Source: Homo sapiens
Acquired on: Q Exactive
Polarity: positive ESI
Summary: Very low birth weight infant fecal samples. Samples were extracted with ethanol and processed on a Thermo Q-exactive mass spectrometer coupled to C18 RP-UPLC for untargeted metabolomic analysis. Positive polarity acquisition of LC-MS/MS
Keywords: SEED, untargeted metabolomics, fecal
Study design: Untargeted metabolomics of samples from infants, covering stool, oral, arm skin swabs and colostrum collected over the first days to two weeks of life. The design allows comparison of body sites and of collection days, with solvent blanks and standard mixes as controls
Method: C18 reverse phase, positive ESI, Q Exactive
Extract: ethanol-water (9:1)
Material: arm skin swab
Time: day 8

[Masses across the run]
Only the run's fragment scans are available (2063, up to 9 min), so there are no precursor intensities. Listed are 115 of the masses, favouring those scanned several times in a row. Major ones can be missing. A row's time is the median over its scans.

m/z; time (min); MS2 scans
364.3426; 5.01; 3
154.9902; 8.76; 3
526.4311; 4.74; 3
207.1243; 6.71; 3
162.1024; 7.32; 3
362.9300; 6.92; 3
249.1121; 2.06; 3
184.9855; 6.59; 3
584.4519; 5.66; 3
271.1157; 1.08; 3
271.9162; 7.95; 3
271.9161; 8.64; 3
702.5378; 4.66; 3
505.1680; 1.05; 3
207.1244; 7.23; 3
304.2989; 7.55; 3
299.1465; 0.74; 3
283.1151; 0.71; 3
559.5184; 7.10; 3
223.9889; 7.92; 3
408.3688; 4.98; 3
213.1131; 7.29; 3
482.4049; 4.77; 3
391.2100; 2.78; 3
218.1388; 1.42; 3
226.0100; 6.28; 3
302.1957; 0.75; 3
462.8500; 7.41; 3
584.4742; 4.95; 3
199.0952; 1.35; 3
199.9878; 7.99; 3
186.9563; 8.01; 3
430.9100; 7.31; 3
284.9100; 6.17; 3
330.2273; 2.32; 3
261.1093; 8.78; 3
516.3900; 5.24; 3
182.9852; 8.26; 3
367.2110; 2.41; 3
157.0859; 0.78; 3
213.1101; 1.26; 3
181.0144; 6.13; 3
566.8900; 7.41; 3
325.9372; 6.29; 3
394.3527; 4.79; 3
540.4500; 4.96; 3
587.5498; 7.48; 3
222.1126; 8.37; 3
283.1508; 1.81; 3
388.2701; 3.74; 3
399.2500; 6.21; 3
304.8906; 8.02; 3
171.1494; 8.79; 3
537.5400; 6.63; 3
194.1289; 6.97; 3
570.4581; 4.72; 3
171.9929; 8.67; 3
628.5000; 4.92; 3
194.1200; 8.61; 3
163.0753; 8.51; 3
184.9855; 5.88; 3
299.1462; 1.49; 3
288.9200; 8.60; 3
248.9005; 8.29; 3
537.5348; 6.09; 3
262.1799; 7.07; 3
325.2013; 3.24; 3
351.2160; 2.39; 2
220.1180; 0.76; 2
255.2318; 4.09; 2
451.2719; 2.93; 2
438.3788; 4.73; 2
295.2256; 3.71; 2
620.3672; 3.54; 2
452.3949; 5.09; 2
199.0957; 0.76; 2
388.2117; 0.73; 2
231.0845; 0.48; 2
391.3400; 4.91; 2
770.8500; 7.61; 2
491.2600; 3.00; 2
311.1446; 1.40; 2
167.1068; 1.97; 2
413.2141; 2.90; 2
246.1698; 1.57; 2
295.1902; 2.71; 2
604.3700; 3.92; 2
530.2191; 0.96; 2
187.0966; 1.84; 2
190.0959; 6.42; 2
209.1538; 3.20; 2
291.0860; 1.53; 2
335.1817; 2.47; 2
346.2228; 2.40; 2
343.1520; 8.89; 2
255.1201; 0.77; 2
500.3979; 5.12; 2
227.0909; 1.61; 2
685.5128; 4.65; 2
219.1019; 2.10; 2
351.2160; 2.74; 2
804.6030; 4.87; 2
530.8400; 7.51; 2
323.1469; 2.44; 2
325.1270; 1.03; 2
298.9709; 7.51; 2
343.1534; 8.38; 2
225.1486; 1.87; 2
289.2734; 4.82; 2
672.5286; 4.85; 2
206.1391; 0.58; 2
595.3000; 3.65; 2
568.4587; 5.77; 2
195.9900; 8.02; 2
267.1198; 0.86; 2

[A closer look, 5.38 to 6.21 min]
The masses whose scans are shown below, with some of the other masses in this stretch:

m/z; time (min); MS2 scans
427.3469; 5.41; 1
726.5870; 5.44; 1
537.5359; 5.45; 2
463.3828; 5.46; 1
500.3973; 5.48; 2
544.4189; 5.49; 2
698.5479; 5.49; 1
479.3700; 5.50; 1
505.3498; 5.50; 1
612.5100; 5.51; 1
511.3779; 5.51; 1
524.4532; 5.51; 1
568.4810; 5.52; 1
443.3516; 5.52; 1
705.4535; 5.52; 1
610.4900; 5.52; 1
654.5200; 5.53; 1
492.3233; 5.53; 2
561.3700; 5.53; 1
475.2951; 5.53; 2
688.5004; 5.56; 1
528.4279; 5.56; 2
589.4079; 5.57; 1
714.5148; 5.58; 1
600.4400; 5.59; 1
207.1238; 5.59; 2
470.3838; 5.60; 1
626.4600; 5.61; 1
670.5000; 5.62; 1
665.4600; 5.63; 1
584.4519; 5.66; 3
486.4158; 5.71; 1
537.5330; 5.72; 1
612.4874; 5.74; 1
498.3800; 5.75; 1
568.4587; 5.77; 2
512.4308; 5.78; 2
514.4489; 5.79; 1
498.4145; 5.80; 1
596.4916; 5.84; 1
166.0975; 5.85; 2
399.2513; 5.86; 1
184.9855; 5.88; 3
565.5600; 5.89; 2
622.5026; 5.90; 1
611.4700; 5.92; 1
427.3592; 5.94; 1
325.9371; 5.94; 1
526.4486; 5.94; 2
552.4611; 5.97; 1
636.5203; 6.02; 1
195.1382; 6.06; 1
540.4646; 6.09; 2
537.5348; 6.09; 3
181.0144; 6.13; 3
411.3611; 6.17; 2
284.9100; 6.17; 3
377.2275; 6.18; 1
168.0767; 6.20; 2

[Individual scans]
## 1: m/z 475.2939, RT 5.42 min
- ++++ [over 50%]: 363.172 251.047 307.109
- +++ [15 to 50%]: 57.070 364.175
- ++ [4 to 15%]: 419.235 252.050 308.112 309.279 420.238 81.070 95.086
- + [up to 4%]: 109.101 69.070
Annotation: [M+H]+ of C28H43O4P; best candidate, uncertain: bis(2,4-ditert-butylphenyl) hydrogen phosphate, CC(C)(C)c1ccc(OP(=O)(O)Oc2ccc(C(C)(C)C)cc2C(C)(C)C)c(C(C)(C)C)c1. Confidence 0.56. Class: Organic phosphoric acids and derivatives.
Fragment ions:
  m/z 419.235 C24H36O4P+ (loss of C4H8)
  m/z 363.172 C20H28O4P+
  m/z 307.109 C16H20O4P+
  m/z 251.047 C12H12O4P+
  m/z 95.086 C7H11+
  m/z 81.070 C6H9+
  m/z 57.070 C4H9+
Candidates for C28H43O4P [M+H]+, with the chance of each:
  bis(2,4-ditert-butylphenyl) hydrogen phosphate, CC(C)(C)c1ccc(OP(=O)(O)Oc2ccc(C(C)(C)C)cc2C(C)(C)C)c(C(C)(C)C)c1 56%
  something else 44%

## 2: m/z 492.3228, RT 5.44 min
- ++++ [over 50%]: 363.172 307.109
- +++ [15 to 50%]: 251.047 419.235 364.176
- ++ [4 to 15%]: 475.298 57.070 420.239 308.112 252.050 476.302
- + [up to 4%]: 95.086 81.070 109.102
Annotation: Appears at about the same time as scan 1, and the two masses fit one molecule, C28H43O4P, as [M+H]+ there and [M+NH4]+ here. [M+NH4]+ of C28H43O4P; best candidate, uncertain: bis(2,4-ditert-butylphenyl) hydrogen phosphate, CC(C)(C)c1ccc(OP(=O)(O)Oc2ccc(C(C)(C)C)cc2C(C)(C)C)c(C(C)(C)C)c1. Confidence 0.63. Class: Organic phosphoric acids and derivatives.
Fragment ions:
  m/z 475.298 C28H44O4P+ (loss of NH3)
  m/z 419.235 C24H36O4P+ (loss of C4H11N)
  m/z 363.172 C20H28O4P+
  m/z 307.109 C16H20O4P+
  m/z 251.047 C12H12O4P+
  m/z 57.070 C4H9+
Candidates for C28H43O4P [M+NH4]+, with the chance of each:
  bis(2,4-ditert-butylphenyl) hydrogen phosphate, CC(C)(C)c1ccc(OP(=O)(O)Oc2ccc(C(C)(C)C)cc2C(C)(C)C)c(C(C)(C)C)c1 63%
  bis(2,6-ditert-butylphenyl) hydrogen phosphate, CC(C)(C)c1cccc(C(C)(C)C)c1OP(=O)(O)Oc1c(C(C)(C)C)cccc1C(C)(C)C 4%
  bis(3,5-ditert-butylphenyl) hydrogen phosphate, CC(C)(C)c1cc(OP(=O)(O)Oc2cc(C(C)(C)C)cc(C(C)(C)C)c2)cc(C(C)(C)C)c1 3%
  something else 30%

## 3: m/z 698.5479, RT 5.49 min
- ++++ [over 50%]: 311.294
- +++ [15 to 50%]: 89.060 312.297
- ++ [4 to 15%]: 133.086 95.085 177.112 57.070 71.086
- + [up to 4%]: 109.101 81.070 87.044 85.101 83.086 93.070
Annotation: [M+NH4]+ of C36H72O11; a weak lead is CCCCCCCCCCCCCCCCCC(=O)OCCOCCOCCOCCOCCOCCOCCOCCOCCO or something close to it. Confidence 0.62.
Fragment ions:
  m/z 311.294 C20H39O2+
  m/z 177.112 C8H17O4+
  m/z 133.086 C6H13O3+
  m/z 95.085 C7H11+
  m/z 89.060 C4H9O2+
  m/z 71.086 C5H11+
  m/z 57.070 C4H9+

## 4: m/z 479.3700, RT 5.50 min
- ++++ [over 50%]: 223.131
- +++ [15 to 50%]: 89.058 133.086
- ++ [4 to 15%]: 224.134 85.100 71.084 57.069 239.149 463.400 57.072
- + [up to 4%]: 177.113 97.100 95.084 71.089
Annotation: Likely formula C27H52O5 ([M+Na]+, ion C27H52NaO5+). A better scan would help confirm this. Confidence 0.72.
Fragment ions:
  m/z 223.131 C11H20NaO3+
  m/z 71.084 C5H11+
  m/z 57.069 C4H9+

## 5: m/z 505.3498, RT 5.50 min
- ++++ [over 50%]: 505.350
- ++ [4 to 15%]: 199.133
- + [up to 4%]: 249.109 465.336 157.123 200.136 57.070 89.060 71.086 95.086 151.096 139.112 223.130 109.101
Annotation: Likely formula C28H50O6 ([M+Na]+, ion C28H50NaO6+). This ion alone may not settle the call. Confidence 0.84.
Fragment ions:
  m/z 505.350 C28H50NaO6+ precursor
  m/z 249.109 C12H18NaO4+
  m/z 223.130 C11H20NaO3+
  m/z 199.133 C11H19O3+
  m/z 157.123 C9H17O2+
  m/z 151.096 C6H15O4+
  m/z 139.112 C9H15O+
  m/z 109.101 C8H13+
  m/z 95.086 C7H11+
  m/z 71.086 C5H11+
  m/z 57.070 C4H9+

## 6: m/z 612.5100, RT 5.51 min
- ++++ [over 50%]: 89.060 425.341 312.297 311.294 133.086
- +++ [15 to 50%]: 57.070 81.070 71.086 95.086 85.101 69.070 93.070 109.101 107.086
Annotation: Likely formula C32H66O9 ([M+NH4]+, ion C32H70NO9+). Confidence 0.77.
Fragment ions:
  m/z 311.294 C20H39O2+
  m/z 109.101 C8H13+
  m/z 107.086 C8H11+
  m/z 95.086 C7H11+
  m/z 93.070 C7H9+
  m/z 85.101 C6H13+
  m/z 81.070 C6H9+
  m/z 71.086 C5H11+
  m/z 69.070 C5H9+
  m/z 57.070 C4H9+
Candidates for C32H66O9 [M+NH4]+, with the chance of each:
  CCCCCCCCCCCCCCCCOCCOCCOCCOCCOCCOCCOCCOCCO 47%
  something else 53%

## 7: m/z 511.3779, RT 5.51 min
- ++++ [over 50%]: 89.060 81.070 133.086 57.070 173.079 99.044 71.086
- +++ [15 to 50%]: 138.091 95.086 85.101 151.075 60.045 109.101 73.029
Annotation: Composition C33H51O4+; not identified further. A better scan would help confirm this. Confidence 0.94.
Fragment ions:
  m/z 151.075 C9H11O2+
  m/z 109.101 C8H13+
  m/z 99.044 C5H7O2+
  m/z 95.086 C7H11+
  m/z 85.101 C6H13+
  m/z 81.070 C6H9+
  m/z 73.029 C3H5O2+
  m/z 71.086 C5H11+
  m/z 57.070 C4H9+

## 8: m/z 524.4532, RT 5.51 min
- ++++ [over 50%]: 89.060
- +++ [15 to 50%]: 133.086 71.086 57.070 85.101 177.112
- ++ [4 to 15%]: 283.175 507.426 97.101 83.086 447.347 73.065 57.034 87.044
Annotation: [M+NH4]+ of C28H58O7; a weak lead is CCCCCCCCCCCCCCCCOCCOCCOCCOCCOCCOCCO or something close to it. Confidence 0.65. Class: Organooxygen compounds.
Fragment ions:
  m/z 507.426 C28H59O7+ (loss of NH3)
  m/z 283.175 C12H27O7+
  m/z 97.101 C7H13+
  m/z 87.044 C4H7O2+
  m/z 85.101 C6H13+
  m/z 83.086 C6H11+
  m/z 73.065 C4H9O+
  m/z 71.086 C5H11+
  m/z 57.070 C4H9+
  m/z 57.034 C3H5O+

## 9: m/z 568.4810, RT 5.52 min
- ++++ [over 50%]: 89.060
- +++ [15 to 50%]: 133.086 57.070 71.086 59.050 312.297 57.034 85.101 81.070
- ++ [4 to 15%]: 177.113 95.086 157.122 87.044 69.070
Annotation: [M+NH4]+ of C30H62O8; a weak lead is CCCCCCCCCCCCCCCCOCCOCCOCCOCCOCCOCCOCCO or something close to it. Confidence 0.58. Class: Organooxygen compounds.
Fragment ions:
  m/z 157.122 C9H17O2+
  m/z 95.086 C7H11+
  m/z 87.044 C4H7O2+
  m/z 85.101 C6H13+
  m/z 81.070 C6H9+
  m/z 71.086 C5H11+
  m/z 69.070 C5H9+
  m/z 59.050 C3H7O+
  m/z 57.070 C4H9+
  m/z 57.034 C3H5O+

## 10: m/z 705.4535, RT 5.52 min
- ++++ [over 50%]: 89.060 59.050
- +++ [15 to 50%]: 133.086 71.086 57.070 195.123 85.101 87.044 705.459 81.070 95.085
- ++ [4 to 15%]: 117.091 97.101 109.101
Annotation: Small ions: 109.101 C8H13+, 97.101 C7H13+, 95.085 C7H11+, 89.060 C4H9O2+, 87.044 C4H7O2+, 85.101 C6H13+, 81.070 C6H9+, 71.086 C5H11+, 59.050 C3H7O+, 57.070 C4H9+.

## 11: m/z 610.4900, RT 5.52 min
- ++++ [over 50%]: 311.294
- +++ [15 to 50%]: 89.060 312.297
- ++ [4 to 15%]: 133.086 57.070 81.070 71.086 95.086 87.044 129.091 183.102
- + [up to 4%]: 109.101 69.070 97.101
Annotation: [M+NH4]+ of C32H64O9; a weak lead is CCCCCCCCCCCCCCCCCC(=O)OCCOCCOCCOCCOCCOCCOCCO or something close to it. Confidence 0.66.
Fragment ions:
  m/z 311.294 C20H39O2+
  m/z 183.102 C10H15O3+
  m/z 129.091 C7H13O2+
  m/z 95.086 C7H11+
  m/z 87.044 C4H7O2+
  m/z 81.070 C6H9+
  m/z 71.086 C5H11+
  m/z 57.070 C4H9+

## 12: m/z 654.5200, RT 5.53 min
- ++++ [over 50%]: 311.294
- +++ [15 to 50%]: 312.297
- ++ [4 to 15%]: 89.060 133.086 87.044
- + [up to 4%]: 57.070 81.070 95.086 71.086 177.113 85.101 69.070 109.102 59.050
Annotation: [M+NH4]+ of C34H68O10; probably CCCCCCCCCCCCCCCCCC(=O)OCCOCCOCCOCCOCCOCCOCCOCCO or a near isomer. Confidence 0.72. Class: Fatty Acyls.
Fragment ions:
  m/z 311.294 C20H39O2+
  m/z 87.044 C4H7O2+

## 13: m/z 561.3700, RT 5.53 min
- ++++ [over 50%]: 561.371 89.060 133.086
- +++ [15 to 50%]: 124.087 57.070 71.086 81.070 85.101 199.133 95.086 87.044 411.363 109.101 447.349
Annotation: Small ions: 109.101 C8H13+, 95.086 C7H11+, 89.060 C4H9O2+, 87.044 C4H7O2+, 85.101 C6H13+, 81.070 C6H9+, 71.086 C5H11+, 57.070 C4H9+.

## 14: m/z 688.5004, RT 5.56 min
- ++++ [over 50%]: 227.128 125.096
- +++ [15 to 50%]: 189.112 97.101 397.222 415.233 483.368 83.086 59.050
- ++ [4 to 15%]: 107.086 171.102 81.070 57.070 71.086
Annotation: Tentative composition C37H70NO10+.
Fragment ions:
  m/z 483.368 C28H51O6+
  m/z 415.233 C21H35O8+
  m/z 227.128 C12H19O4+
  m/z 189.112 C9H17O4+
  m/z 171.102 C9H15O3+
  m/z 107.086 C8H11+
  m/z 97.101 C7H13+
  m/z 83.086 C6H11+
  m/z 81.070 C6H9+
  m/z 71.086 C5H11+
  m/z 59.050 C3H7O+
  m/z 57.070 C4H9+

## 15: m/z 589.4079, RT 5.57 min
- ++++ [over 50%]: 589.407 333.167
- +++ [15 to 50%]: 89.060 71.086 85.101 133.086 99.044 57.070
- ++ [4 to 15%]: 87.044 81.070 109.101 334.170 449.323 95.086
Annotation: Comes out with scan 9, and together they fit one molecule, C30H62O8, as [M+NH4]+ there and [M+K]+ here. Without that clue: Tentative composition C33H58NaO7+. Confidence 0.81.
Fragment ions:
  m/z 589.407 C33H58NaO7+ precursor
  m/z 449.323 C25H46NaO5+
  m/z 333.167 C17H26NaO5+
  m/z 109.101 C8H13+
  m/z 99.044 C5H7O2+
  m/z 95.086 C7H11+
  m/z 87.044 C4H7O2+
  m/z 85.101 C6H13+
  m/z 81.070 C6H9+
  m/z 71.086 C5H11+
  m/z 57.070 C4H9+

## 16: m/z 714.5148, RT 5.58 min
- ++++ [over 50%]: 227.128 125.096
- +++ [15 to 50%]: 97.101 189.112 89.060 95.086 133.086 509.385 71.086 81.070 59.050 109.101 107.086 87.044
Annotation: Tentative composition C39H72NO10+.
Fragment ions:
  m/z 509.385 C30H53O6+
  m/z 227.128 C12H19O4+
  m/z 189.112 C9H17O4+
  m/z 109.101 C8H13+
  m/z 107.086 C8H11+
  m/z 97.101 C7H13+
  m/z 95.086 C7H11+
  m/z 87.044 C4H7O2+
  m/z 81.070 C6H9+
  m/z 71.086 C5H11+
  m/z 59.050 C3H7O+

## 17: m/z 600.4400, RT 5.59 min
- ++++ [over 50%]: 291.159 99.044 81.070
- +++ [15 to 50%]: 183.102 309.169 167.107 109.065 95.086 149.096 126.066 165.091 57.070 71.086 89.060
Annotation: Small ions: 95.086 C7H11+, 89.060 C4H9O2+, 81.070 C6H9+, 71.086 C5H11+, 57.070 C4H9+.

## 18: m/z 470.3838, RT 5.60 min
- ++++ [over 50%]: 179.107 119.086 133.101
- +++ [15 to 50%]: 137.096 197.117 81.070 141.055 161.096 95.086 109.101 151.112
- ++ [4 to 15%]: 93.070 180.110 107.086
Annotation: Candidate ion formulas, none certain: C27H52NO5+ 0.75. If C27H52NO5+: fragment formulas: 197.117 C11H17O3+, 179.107 C11H15O2+, 161.096 C11H13O+, 151.112 C10H15O+, 141.055 C7H9O3+, 137.096 C9H13O+, 133.101 C10H13+, 119.086 C9H11+, 109.101 C8H13+, 107.086 C8H11+, 95.086 C7H11+, 93.070 C7H9+, 81.070 C6H9+.

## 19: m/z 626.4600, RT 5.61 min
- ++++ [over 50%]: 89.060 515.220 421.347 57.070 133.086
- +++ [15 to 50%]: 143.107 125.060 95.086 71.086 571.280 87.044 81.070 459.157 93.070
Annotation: Small ions: 95.086 C7H11+, 93.070 C7H9+, 89.060 C4H9O2+, 87.044 C4H7O2+, 81.070 C6H9+, 71.086 C5H11+, 57.070 C4H9+.

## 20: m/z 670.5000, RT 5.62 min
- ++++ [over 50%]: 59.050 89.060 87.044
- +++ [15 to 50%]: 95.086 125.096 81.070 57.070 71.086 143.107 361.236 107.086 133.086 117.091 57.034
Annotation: Small ions: 107.086 C8H11+, 95.086 C7H11+, 89.060 C4H9O2+, 87.044 C4H7O2+, 81.070 C6H9+, 71.086 C5H11+, 59.050 C3H7O+, 57.070 C4H9+, 57.034 C3H5O+.

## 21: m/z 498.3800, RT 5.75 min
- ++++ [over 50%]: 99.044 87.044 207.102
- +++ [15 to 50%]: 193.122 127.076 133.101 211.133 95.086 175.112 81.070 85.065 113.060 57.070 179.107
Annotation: Tentative composition C28H52NO6+. Confidence 0.59.
Fragment ions:
  m/z 211.133 C12H19O3+
  m/z 207.102 C12H15O3+
  m/z 193.122 C12H17O2+
  m/z 179.107 C11H15O2+
  m/z 175.112 C12H15O+
  m/z 133.101 C10H13+
  m/z 127.076 C7H11O2+
  m/z 113.060 C6H9O2+
  m/z 99.044 C5H7O2+
  m/z 95.086 C7H11+
  m/z 87.044 C4H7O2+
  m/z 85.065 C5H9O+
  m/z 81.070 C6H9+
  m/z 57.070 C4H9+

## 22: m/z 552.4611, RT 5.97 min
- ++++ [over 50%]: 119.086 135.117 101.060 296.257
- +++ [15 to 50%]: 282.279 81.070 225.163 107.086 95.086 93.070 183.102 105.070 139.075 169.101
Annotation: Candidate ion formulas, none certain: C33H62NO5+ 0.76. If right, neutral C33H58O5, [M+NH4]+. If C33H62NO5+: assigned ions: 296.257 C18H34NO2+, 282.279 C18H36NO+, 225.163 C17H21+, 183.102 C10H15O3+, 169.101 C13H13+, 139.075 C8H11O2+, 135.117 C10H15+, 119.086 C9H11+, 107.086 C8H11+, 105.070 C8H9+, 101.060 C5H9O2+, 95.086 C7H11+, 93.070 C7H9+, 81.070 C6H9+.

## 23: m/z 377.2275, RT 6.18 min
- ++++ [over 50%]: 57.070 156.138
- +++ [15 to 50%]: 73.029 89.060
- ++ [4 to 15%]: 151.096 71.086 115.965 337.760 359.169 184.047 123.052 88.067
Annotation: Composition C29H29+; not identified further. May be an in-source fragment. Some main peaks are unassigned, so the spectrum may be mixed.

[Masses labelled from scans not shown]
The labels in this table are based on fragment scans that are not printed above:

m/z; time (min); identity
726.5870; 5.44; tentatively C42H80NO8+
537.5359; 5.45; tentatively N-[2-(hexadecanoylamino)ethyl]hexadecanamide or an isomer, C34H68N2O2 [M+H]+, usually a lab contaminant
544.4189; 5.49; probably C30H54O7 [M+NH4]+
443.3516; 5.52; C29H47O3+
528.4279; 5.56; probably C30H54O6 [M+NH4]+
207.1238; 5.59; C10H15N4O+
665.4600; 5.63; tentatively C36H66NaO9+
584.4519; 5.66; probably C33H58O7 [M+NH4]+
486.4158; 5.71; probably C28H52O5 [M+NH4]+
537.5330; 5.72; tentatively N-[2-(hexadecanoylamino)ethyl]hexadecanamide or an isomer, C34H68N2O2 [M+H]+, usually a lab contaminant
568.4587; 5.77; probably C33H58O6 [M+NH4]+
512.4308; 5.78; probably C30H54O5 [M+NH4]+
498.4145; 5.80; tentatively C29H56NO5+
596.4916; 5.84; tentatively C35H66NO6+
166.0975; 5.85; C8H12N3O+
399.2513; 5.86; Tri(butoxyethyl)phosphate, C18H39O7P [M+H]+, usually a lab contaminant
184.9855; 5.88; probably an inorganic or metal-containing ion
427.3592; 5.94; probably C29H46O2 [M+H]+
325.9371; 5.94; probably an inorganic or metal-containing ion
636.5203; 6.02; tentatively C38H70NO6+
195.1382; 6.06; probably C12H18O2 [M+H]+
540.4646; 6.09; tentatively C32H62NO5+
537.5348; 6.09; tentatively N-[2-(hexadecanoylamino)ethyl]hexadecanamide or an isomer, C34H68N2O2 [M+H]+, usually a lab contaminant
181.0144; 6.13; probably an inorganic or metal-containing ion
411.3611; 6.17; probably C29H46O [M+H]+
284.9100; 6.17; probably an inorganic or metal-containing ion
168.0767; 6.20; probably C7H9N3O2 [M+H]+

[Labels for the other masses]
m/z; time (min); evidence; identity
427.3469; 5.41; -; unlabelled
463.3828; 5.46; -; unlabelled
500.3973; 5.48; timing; probably [M+NH4]+ of the molecule that gives 505.3498 (C28H50O6)
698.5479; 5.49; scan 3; tentatively CCCCCCCCCCCCCCCCCC(=O)OCCOCCOCCOCCOCCOCCOCCOCCOCCO or an isomer, C36H72O11 [M+NH4]+, usually a lab contaminant
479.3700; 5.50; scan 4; probably C27H52O5 [M+Na]+
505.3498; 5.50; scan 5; probably C28H50O6 [M+Na]+
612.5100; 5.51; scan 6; probably C32H66O9 [M+NH4]+
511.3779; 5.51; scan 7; probably C33H51O4+
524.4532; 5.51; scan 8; tentatively CCCCCCCCCCCCCCCCOCCOCCOCCOCCOCCOCCO or an isomer, C28H58O7 [M+NH4]+, usually a lab contaminant
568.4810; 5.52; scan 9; tentatively CCCCCCCCCCCCCCCCOCCOCCOCCOCCOCCOCCOCCO or an isomer, C30H62O8 [M+NH4]+, usually a lab contaminant
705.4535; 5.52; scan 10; unlabelled
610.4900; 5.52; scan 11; tentatively CCCCCCCCCCCCCCCCCC(=O)OCCOCCOCCOCCOCCOCCOCCO or an isomer, C32H64O9 [M+NH4]+, usually a lab contaminant
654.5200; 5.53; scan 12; likely CCCCCCCCCCCCCCCCCC(=O)OCCOCCOCCOCCOCCOCCOCCOCCO or an isomer, C34H68O10 [M+NH4]+, usually a lab contaminant
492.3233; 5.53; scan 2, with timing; probably [M+NH4]+ of the molecule that gives 475.2951 (C28H43O4P), usually a lab contaminant
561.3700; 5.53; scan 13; unlabelled
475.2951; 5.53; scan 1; tentatively bis(2,4-ditert-butylphenyl) hydrogen phosphate, C28H43O4P [M+H]+, usually a lab contaminant
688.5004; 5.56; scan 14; tentatively C37H70NO10+
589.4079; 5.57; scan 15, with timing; tentatively C33H58NaO7+, though it may just be [M+K]+ of the molecule that gives 568.4810 (tentatively CCCCCCCCCCCCCCCCOCCOCCOCCOCCOCCOCCOCCO or an isomer), usually a lab contaminant
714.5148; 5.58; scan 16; tentatively C39H72NO10+
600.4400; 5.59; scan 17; unlabelled
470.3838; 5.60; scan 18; unlabelled
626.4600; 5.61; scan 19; unlabelled
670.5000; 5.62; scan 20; unlabelled
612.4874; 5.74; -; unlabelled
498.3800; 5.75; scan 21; tentatively C28H52NO6+
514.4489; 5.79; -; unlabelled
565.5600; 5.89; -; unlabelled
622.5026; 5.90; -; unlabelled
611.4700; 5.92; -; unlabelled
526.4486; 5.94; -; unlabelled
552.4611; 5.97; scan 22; unlabelled
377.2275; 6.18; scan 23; probably C29H29+ (the spectrum may be mixed)

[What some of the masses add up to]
- At 5.50 min, 2 masses probably come from one molecule, C28H50O6: 505.3498 [M+Na]+ and 500.3973 [M+NH4]+.
- At 5.53 min, 2 masses probably come from one molecule, tentatively bis(2,4-ditert-butylphenyl) hydrogen phosphate (C28H43O4P), usually a lab contaminant: 475.2951 [M+H]+ and 492.3233 [M+NH4]+.